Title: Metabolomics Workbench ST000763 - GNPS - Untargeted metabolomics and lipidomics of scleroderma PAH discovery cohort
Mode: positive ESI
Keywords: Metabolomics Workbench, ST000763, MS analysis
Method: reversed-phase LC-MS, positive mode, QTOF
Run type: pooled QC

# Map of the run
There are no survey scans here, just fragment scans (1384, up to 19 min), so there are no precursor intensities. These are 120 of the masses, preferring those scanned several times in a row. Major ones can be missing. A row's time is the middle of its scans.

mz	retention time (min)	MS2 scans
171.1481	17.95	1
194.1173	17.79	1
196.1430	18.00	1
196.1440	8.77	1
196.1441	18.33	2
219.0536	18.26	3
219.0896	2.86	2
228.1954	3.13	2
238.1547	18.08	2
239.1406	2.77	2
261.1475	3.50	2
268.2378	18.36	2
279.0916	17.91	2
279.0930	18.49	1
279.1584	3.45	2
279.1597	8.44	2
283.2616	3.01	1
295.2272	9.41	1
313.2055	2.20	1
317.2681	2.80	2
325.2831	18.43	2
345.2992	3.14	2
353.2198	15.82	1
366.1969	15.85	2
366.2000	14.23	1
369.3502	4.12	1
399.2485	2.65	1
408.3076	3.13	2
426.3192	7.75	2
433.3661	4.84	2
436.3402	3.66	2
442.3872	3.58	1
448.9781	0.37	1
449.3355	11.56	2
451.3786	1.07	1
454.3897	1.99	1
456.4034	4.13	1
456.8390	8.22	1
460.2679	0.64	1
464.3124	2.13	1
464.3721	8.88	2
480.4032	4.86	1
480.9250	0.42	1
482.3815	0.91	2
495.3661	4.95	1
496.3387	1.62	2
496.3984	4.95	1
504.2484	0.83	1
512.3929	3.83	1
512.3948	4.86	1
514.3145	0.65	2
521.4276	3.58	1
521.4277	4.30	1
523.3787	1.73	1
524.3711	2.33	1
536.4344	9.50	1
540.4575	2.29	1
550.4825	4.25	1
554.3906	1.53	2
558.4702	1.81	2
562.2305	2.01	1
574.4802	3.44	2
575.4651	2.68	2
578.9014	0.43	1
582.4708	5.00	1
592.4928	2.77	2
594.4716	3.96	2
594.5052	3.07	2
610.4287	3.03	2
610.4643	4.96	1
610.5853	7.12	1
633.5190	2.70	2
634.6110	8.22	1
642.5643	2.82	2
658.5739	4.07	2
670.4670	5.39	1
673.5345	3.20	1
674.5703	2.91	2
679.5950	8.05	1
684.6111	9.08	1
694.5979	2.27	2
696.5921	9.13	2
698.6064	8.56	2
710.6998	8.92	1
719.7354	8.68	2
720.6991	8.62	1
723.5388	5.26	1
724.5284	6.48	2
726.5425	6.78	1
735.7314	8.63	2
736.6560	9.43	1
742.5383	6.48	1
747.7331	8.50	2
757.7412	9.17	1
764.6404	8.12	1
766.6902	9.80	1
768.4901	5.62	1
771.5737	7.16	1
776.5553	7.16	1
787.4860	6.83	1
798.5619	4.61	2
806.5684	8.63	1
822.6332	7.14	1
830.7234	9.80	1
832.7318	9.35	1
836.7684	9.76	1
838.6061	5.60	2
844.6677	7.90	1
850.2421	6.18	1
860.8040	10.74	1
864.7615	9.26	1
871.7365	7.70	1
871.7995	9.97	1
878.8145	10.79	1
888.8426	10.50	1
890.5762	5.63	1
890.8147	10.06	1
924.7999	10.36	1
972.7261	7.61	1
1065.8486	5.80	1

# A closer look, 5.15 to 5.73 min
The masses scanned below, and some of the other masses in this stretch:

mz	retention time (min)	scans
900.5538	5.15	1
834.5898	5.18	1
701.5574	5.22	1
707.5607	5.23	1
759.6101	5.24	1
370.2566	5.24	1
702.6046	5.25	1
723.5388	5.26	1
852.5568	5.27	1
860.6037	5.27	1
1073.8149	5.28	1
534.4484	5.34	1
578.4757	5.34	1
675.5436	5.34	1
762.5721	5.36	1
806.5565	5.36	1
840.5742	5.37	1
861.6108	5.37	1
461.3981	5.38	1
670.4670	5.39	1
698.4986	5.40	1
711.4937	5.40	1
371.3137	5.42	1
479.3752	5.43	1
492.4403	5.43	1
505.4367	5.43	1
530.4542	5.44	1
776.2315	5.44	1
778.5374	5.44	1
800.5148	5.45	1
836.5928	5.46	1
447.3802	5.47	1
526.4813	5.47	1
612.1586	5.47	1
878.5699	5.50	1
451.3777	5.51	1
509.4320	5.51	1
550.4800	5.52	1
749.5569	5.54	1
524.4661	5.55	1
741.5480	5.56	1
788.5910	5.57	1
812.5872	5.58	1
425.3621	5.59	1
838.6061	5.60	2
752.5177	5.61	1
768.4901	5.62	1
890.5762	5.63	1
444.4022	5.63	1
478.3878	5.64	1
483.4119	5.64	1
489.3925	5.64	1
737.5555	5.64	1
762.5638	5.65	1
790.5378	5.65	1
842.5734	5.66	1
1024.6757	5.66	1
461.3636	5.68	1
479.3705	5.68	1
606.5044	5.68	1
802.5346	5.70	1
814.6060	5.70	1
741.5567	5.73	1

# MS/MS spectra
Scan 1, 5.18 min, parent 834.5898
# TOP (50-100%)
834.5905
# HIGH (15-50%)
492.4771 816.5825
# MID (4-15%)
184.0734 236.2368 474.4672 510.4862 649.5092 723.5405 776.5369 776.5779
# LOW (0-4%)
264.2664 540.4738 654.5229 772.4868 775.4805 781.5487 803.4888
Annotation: A weak lead: Hex2Cer 32:1;O2, C44H83NO13, [M+H]+. Confidence 0.55.
Peaks: 834.5905 precursor; 816.5825 C44H82NO12+ (loss of H2O); 781.5487 C44H77O11+ (loss of 2 H2O + NH3); 723.5405 C42H75O9+; 510.4862 C32H64NO3+; 492.4771 C32H62NO2+; 474.4672 C32H60NO+; 236.2368 C16H30N+

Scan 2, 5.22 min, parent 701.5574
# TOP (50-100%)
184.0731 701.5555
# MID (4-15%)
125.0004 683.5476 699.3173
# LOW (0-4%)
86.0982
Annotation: sphingomyelin; SM 34:2;O2; C39H77N2O6P; [M+H]+.
Peaks: 701.5555 precursor; 683.5476 C39H76N2O5P+ (loss of H2O); 184.0731 C5H15NO4P+; 125.0004 C2H6O4P+

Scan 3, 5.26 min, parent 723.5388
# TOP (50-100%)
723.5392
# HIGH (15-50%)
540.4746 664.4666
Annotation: Appears at about the same time as scan 2, and the two masses fit one molecule, C39H77N2O6P, as [M+H]+ there and [M+Na]+ here. A weak lead: SM 34:2;O2, C39H77N2O6P, [M+Na]+. Confidence 0.55.
Peaks: 723.5392 precursor; 664.4666 C36H68NNaO6P+ (loss of C3H9N)

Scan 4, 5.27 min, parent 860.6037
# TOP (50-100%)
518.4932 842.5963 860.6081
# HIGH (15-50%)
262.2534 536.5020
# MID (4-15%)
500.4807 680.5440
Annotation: A weak lead: Hex2Cer 34:2;O2, C46H85NO13, [M+H]+. Confidence 0.82.
Peaks: 860.6081 precursor; 842.5963 C46H84NO12+ (loss of H2O); 536.5020 C34H66NO3+; 518.4932 C34H64NO2+; 262.2534 C18H32N+

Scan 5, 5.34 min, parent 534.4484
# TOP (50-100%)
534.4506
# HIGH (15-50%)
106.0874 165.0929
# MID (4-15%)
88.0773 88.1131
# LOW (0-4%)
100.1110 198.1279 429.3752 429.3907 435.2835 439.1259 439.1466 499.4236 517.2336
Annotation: Ion formula probably C33H60NO4+. A better scan would help confirm this.

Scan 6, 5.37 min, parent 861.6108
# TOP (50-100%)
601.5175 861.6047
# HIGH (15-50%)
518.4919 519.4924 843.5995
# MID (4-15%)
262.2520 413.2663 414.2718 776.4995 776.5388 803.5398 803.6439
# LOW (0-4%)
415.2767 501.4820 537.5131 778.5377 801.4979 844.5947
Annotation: A weak lead: Hex2Cer 34:2;O2, C46H85NO13, [M+H]+. The selected precursor is its M+1 isotope peak. Confidence 0.66.

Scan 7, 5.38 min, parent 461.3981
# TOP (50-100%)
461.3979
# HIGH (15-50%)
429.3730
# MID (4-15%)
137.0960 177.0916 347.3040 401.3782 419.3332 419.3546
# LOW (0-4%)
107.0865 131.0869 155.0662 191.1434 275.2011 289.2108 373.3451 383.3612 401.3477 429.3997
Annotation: Ion formula probably C30H53O3+. Confidence 0.83.
Peaks: 461.3979 precursor; 429.3730 C29H49O2+ (loss of CH4O); 419.3546 C27H47O3+ (loss of C3H6); 401.3782 C28H49O+ (loss of C2H4O2); 373.3451 C26H45O+ (loss of C4H8O2); 275.2011 C18H27O2+; 191.1434 C13H19O+; 177.0916 C11H13O2+; 137.0960 C9H13O+; 107.0865 C8H11+
Structure candidates for C30H52O3 [M+H]+, most likely first: CC(=O)OC1CC2(C)C(C(C)CCC(C)C(C)C)CCC2C2CCC3CC(O)CCC3(C)C12 0.15; COCc1c(C)c(C)c(O)c2c1OC(C)(CCCC(C)CCCC(C)CCCC(C)C)CC2 0.10; COC1Cc2c(C)c(O)c(C)c(C)c2OC1(C)CCCC(C)CCCC(C)CCCC(C)C 0.08; Cc1c(C)c2c(c(C)c1OCO)CCC(C)(CCCC(C)CCCC(C)CCCC(C)C)O2 0.05; not listed 0.62

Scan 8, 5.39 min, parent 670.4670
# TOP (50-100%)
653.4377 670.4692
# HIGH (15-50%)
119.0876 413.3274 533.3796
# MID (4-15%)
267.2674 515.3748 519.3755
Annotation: Likely formula C40H60O7 ([M+NH4]+, ion C40H64NO7+). Confidence 0.79.
Peaks: 670.4692 precursor; 653.4377 C40H61O7+ (loss of NH3); 515.3748 C32H51O5+; 413.3274 C24H45O5+; 267.2674 C18H35O+

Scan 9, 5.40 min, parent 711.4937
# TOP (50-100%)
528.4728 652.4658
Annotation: Ion formula probably C42H67N2O7+. This ion alone may not settle the call.

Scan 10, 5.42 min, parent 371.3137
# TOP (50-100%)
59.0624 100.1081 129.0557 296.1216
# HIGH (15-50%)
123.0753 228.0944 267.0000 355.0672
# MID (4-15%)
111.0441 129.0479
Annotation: Ion formula probably C22H43O4+. A better scan would help confirm this.

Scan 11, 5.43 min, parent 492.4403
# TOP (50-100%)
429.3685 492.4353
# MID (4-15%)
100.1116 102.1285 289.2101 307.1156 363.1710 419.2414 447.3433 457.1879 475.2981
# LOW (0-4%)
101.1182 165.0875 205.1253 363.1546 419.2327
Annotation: By mass alone: 102.1285 C6H16N+, 100.1116 C6H14N+.

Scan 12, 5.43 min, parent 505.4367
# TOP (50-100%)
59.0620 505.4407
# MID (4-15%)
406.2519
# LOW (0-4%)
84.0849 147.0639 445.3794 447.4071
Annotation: Ion formula probably C31H57N2O3+. This ion alone may not settle the call.

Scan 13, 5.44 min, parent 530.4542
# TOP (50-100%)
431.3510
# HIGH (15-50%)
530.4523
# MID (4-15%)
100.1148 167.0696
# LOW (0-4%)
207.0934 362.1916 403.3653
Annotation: Composition C34H60NO3+; not identified further. Confidence 0.97.
Peaks: 530.4523 precursor; 431.3510 C28H47O3+ (loss of C6H13N); 167.0696 C9H11O3+

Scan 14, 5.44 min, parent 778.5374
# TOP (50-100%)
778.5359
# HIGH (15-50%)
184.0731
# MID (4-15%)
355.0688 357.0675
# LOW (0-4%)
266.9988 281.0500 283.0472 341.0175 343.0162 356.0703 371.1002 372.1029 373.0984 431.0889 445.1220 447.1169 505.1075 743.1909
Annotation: PC 36:6, C44H76NO8P, [M+H]+; phosphatidylcholine by its class-specific fragments.
Peaks: 778.5359 precursor; 184.0731 C5H15NO4P+

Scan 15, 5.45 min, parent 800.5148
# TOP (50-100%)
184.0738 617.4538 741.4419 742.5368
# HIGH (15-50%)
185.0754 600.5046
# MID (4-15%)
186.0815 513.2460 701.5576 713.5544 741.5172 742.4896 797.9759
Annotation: Elutes with scan 14, and the two masses fit one molecule, C44H76NO8P, as [M+H]+ there and [M+Na]+ here. The ion is then C44H76NNaO8P+.
Peaks: 741.5172 C43H75NaO6P+ (loss of CHNO2)

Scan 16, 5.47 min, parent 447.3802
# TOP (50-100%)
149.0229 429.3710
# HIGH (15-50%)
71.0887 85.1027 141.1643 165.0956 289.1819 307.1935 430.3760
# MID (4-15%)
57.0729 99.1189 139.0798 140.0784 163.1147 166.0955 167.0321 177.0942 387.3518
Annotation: Losses from the precursor: H2O to 429.3710. By mass alone: 141.1643 C10H21+.

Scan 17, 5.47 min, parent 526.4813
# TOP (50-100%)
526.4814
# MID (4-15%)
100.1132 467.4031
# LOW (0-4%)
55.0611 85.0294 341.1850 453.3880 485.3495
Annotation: Ion formula probably C32H64NO4+. A better scan would help confirm this. Confidence 0.70.
Peaks: 526.4814 precursor; 100.1132 C6H14N+; 85.0294 C4H5O2+

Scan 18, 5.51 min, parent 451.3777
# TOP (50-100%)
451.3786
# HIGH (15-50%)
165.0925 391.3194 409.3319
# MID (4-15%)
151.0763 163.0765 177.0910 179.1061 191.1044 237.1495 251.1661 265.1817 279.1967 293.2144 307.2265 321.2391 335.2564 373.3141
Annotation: Losses from the precursor: C3H6 to 409.3319.

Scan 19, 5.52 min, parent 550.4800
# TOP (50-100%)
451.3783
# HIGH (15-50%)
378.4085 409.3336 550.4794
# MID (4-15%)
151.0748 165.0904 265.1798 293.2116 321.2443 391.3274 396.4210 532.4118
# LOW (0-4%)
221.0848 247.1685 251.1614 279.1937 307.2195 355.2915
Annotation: Candidate ion formulas, none certain: C34H64NO4+, score 0.63. Assuming C34H64NO4+: fragments: 451.3783 C28H51O4+, 409.3336 C25H45O4+, 396.4210 C26H54NO+, 378.4085 C26H52N+, 321.2443 C20H33O3+, 293.2116 C18H29O3+, 265.1798 C16H25O3+, 165.0904 C10H13O2+, 151.0748 C9H11O2+.

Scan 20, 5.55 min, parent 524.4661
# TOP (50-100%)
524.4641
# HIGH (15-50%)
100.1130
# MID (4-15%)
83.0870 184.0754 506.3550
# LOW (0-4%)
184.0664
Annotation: Ion formula probably C32H62NO4+. Confidence 0.64.
Peaks: 524.4641 precursor; 100.1130 C6H14N+
Structure candidates for C32H61NO4 [M+H]+, most likely first: CCCCCCCCCCCCCCOC(=O)C(CC(C)C)N(C)C(=O)OC1CC(C)CCC1C(C)C 0.26; not listed 0.74

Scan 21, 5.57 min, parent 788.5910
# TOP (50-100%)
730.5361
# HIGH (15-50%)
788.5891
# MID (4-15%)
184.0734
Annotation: Ion formula probably C42H83N3O8P+. Confidence 0.58.
Peaks: 788.5891 precursor; 730.5361 C40H77NO8P+ (loss of C2H6N2); 184.0734 C5H15NO4P+
Structure candidates for C42H82N3O8P [M+H]+, most likely first: CCCCCCCCCCCCCCCC(=O)OCC(COP(=O)([O-])OCC[N+](C)(C)C)OC(=O)CCCCCCCCCCCCC1(CCCC)N=N1 0.14; CCCCCCCCCCCCCCCCCC(=O)OCC(COP(=O)([O-])OCC[N+](C)(C)C)OC(=O)CCCCCCCCCCC1(CCCC)N=N1 0.05; CCCCCCCCCCCCCCCCCC(=O)OCC(COP(=O)([O-])OCC[N+](C)(C)C)OC(=O)CCCCC1(CCCCCCCCCC)N=N1 0.03; not listed 0.78

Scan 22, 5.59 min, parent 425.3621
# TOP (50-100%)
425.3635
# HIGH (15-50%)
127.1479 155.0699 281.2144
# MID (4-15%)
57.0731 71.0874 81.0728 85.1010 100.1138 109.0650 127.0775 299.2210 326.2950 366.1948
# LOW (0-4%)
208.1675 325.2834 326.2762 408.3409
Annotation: By mass alone: 127.1479 C9H19+, 85.1010 C6H13+.

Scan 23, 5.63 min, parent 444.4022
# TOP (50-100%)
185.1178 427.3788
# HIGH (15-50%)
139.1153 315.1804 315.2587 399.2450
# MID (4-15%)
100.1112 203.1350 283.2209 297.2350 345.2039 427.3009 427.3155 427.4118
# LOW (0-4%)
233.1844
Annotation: Likely formula C26H50O4 ([M+NH4]+, ion C26H54NO4+). A better scan would help confirm this. Confidence 0.88.
Peaks: 427.3788 C26H51O4+ (loss of NH3); 185.1178 C10H17O3+
Structure candidates for C26H50O4 [M+NH4]+, most likely first: Dioctyl sebacate, CCCCCCCCOC(=O)CCCCCCCCC(=O)OCCCCCCCC 0.29; bis(6-methylheptyl) decanedioate, CC(C)CCCCCOC(=O)CCCCCCCCC(=O)OCCCCCC(C)C 0.06; not listed 0.65

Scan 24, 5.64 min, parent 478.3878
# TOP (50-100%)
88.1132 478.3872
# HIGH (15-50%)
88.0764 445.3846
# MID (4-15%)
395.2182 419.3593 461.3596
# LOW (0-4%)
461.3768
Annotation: Ion formula probably C29H52NO4+. Confidence 0.87.
Peaks: 478.3872 precursor; 88.1132 C5H14N+; 88.0764 C4H10NO+

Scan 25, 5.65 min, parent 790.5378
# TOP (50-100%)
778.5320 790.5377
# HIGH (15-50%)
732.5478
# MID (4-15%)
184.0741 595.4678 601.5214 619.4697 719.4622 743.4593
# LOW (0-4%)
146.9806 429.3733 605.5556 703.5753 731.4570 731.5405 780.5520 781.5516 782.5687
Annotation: Ion formula probably C45H77NO8P+. Confidence 0.64.
Peaks: 790.5377 precursor; 732.5478 C44H77O6P+•; 731.5405 C44H76O6P+ (loss of CHNO2); 719.4622 C41H68O8P+ (loss of C4H9N); 601.5214 C39H69O4+; 429.3733 C29H49O2+; 184.0741 C5H15NO4P+

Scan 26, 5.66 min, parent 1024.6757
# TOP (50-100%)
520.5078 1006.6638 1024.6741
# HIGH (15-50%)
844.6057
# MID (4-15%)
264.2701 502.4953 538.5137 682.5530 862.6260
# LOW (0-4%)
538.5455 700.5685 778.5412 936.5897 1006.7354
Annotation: Likely formula C52H97NO18 ([M+H]+, ion C52H98NO18+). Confidence 0.99. Class: Sphingolipids.
Peaks: 1024.6741 precursor; 1006.6638 C52H96NO17+ (loss of H2O); 862.6260 C46H88NO13+; 502.4953 C34H64NO+; 264.2701 C18H34N+
Structure candidates for C52H97NO18 [M+H]+, most likely first: CCCCCCCCCCCCCC=CC(O)C(COC1OC(CO)C(OC2OC(CO)C(OC3OC(CO)C(O)C(O)C3O)C(O)C2O)C(O)C1O)NC(=O)CCCCCCCCCCCCCCC 0.27; iGb3Cer d18:1/16:0, CCCCCCCCCCCCCC=CC(O)C(COC1OC(CO)C(OC2OC(CO)C(O)C(OC3OC(CO)C(O)C(O)C3O)C2O)C(O)C1O)NC(=O)CCCCCCCCCCCCCCC 0.07; CCCCCCCCCCCCCC=CC(O)C(COC1OC(COC2OC(COC3OC(CO)C(O)C(O)C3O)C(O)C(O)C2O)C(O)C(O)C1O)NC(=O)CCCCCCCCCCCCCCC 0.04; not listed 0.62

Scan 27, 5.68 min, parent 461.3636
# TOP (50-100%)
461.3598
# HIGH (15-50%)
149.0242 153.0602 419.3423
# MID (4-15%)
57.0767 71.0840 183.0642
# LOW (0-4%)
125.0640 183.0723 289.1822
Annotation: Composition C29H49O4+; not identified further. A better scan would help confirm this.

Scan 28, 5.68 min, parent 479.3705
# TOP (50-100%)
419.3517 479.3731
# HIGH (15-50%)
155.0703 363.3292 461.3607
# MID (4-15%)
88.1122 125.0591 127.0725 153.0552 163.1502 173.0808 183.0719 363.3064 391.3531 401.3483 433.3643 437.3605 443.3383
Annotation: Likely formula C29H50O5 ([M+H]+, ion C29H51O5+). Confidence 0.79.
Peaks: 479.3731 precursor; 461.3607 C29H49O4+ (loss of H2O); 437.3605 C27H49O4+ (loss of C2H2O); 419.3517 C27H47O3+ (loss of C2H4O2); 363.3064 C27H39+; 173.0808 C8H13O4+; 155.0703 C8H11O3+; 153.0552 C8H9O3+; 125.0591 C7H9O2+

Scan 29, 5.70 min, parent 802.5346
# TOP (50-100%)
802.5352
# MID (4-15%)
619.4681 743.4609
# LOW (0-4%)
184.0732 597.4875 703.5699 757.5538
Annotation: Likely the lipid PC 36:5 (C44H78NO8P, [M+Na]+). Confidence 0.86.
Peaks: 802.5352 precursor; 743.4609 C41H69NaO8P+ (loss of C3H9N)

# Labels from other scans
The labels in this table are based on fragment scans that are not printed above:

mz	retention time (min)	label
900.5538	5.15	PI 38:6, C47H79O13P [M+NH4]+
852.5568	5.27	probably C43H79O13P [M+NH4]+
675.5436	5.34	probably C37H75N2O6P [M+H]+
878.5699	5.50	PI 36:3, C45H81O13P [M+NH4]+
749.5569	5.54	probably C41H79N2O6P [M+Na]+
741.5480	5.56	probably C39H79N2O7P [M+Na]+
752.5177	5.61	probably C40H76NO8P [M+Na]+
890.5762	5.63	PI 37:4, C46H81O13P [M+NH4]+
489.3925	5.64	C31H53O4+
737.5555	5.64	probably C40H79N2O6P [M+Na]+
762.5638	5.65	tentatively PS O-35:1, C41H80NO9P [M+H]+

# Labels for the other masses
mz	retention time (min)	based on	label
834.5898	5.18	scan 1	tentatively Hex2Cer 32:1;O2, C44H83NO13 [M+H]+
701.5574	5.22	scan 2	SM 34:2;O2, C39H77N2O6P [M+H]+
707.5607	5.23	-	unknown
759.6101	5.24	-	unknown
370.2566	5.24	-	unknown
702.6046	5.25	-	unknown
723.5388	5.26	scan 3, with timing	probably [M+Na]+ of the molecule that gives 701.5574 (SM 34:2;O2)
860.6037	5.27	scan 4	tentatively Hex2Cer 34:2;O2, C46H85NO13 [M+H]+
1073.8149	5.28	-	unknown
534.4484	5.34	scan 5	tentatively C33H60NO4+
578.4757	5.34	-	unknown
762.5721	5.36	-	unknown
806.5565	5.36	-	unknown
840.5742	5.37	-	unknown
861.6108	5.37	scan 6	perhaps an isotope peak of C46H86NO13+
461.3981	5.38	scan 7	tentatively C30H53O3+
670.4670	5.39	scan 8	probably C40H60O7 [M+NH4]+
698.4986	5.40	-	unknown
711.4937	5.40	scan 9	tentatively C42H67N2O7+
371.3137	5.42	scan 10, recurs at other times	tentatively C22H43O4+ (perhaps background, or a peak's tail)
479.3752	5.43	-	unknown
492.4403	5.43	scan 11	unknown
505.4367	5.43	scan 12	tentatively C31H57N2O3+
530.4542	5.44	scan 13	C34H60NO3+
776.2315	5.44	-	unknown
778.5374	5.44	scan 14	PC 36:6, C44H76NO8P [M+H]+
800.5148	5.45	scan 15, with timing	probably [M+Na]+ of the molecule that gives 778.5374 (PC 36:6)
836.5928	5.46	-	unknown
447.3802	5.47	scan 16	unknown
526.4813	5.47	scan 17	tentatively C32H64NO4+
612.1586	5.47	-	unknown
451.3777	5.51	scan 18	unknown
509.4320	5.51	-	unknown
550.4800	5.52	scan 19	unknown
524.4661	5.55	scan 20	tentatively C32H62NO4+
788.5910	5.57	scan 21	tentatively C42H83N3O8P+
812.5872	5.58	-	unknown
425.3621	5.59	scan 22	unknown
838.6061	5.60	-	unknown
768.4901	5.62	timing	probably [M+K]+ of the molecule that gives 752.5177 (C40H76NO8P)
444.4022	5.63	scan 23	probably C26H50O4 [M+NH4]+
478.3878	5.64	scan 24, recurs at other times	tentatively C29H52NO4+ (perhaps background, or a peak's tail)
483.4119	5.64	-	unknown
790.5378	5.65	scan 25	tentatively C45H77NO8P+
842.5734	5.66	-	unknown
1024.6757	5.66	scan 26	probably C52H97NO18 [M+H]+
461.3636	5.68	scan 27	probably C29H49O4+
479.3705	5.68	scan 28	probably C29H50O5 [M+H]+
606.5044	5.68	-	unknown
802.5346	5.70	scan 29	likely PC 36:5, C44H78NO8P [M+Na]+
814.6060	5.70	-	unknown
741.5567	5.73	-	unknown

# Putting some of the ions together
- At 5.22 min, 2 masses probably come from one molecule, SM 34:2;O2 (C39H77N2O6P): 701.5574 [M+H]+ and 723.5388 [M+Na]+.
- At 5.44 min, 2 masses probably come from one molecule, PC 36:6 (C44H76NO8P): 778.5374 [M+H]+ and 800.5148 [M+Na]+.
- At 5.61 min, 2 masses probably come from one molecule, C40H76NO8P: 752.5177 [M+Na]+ and 768.4901 [M+K]+.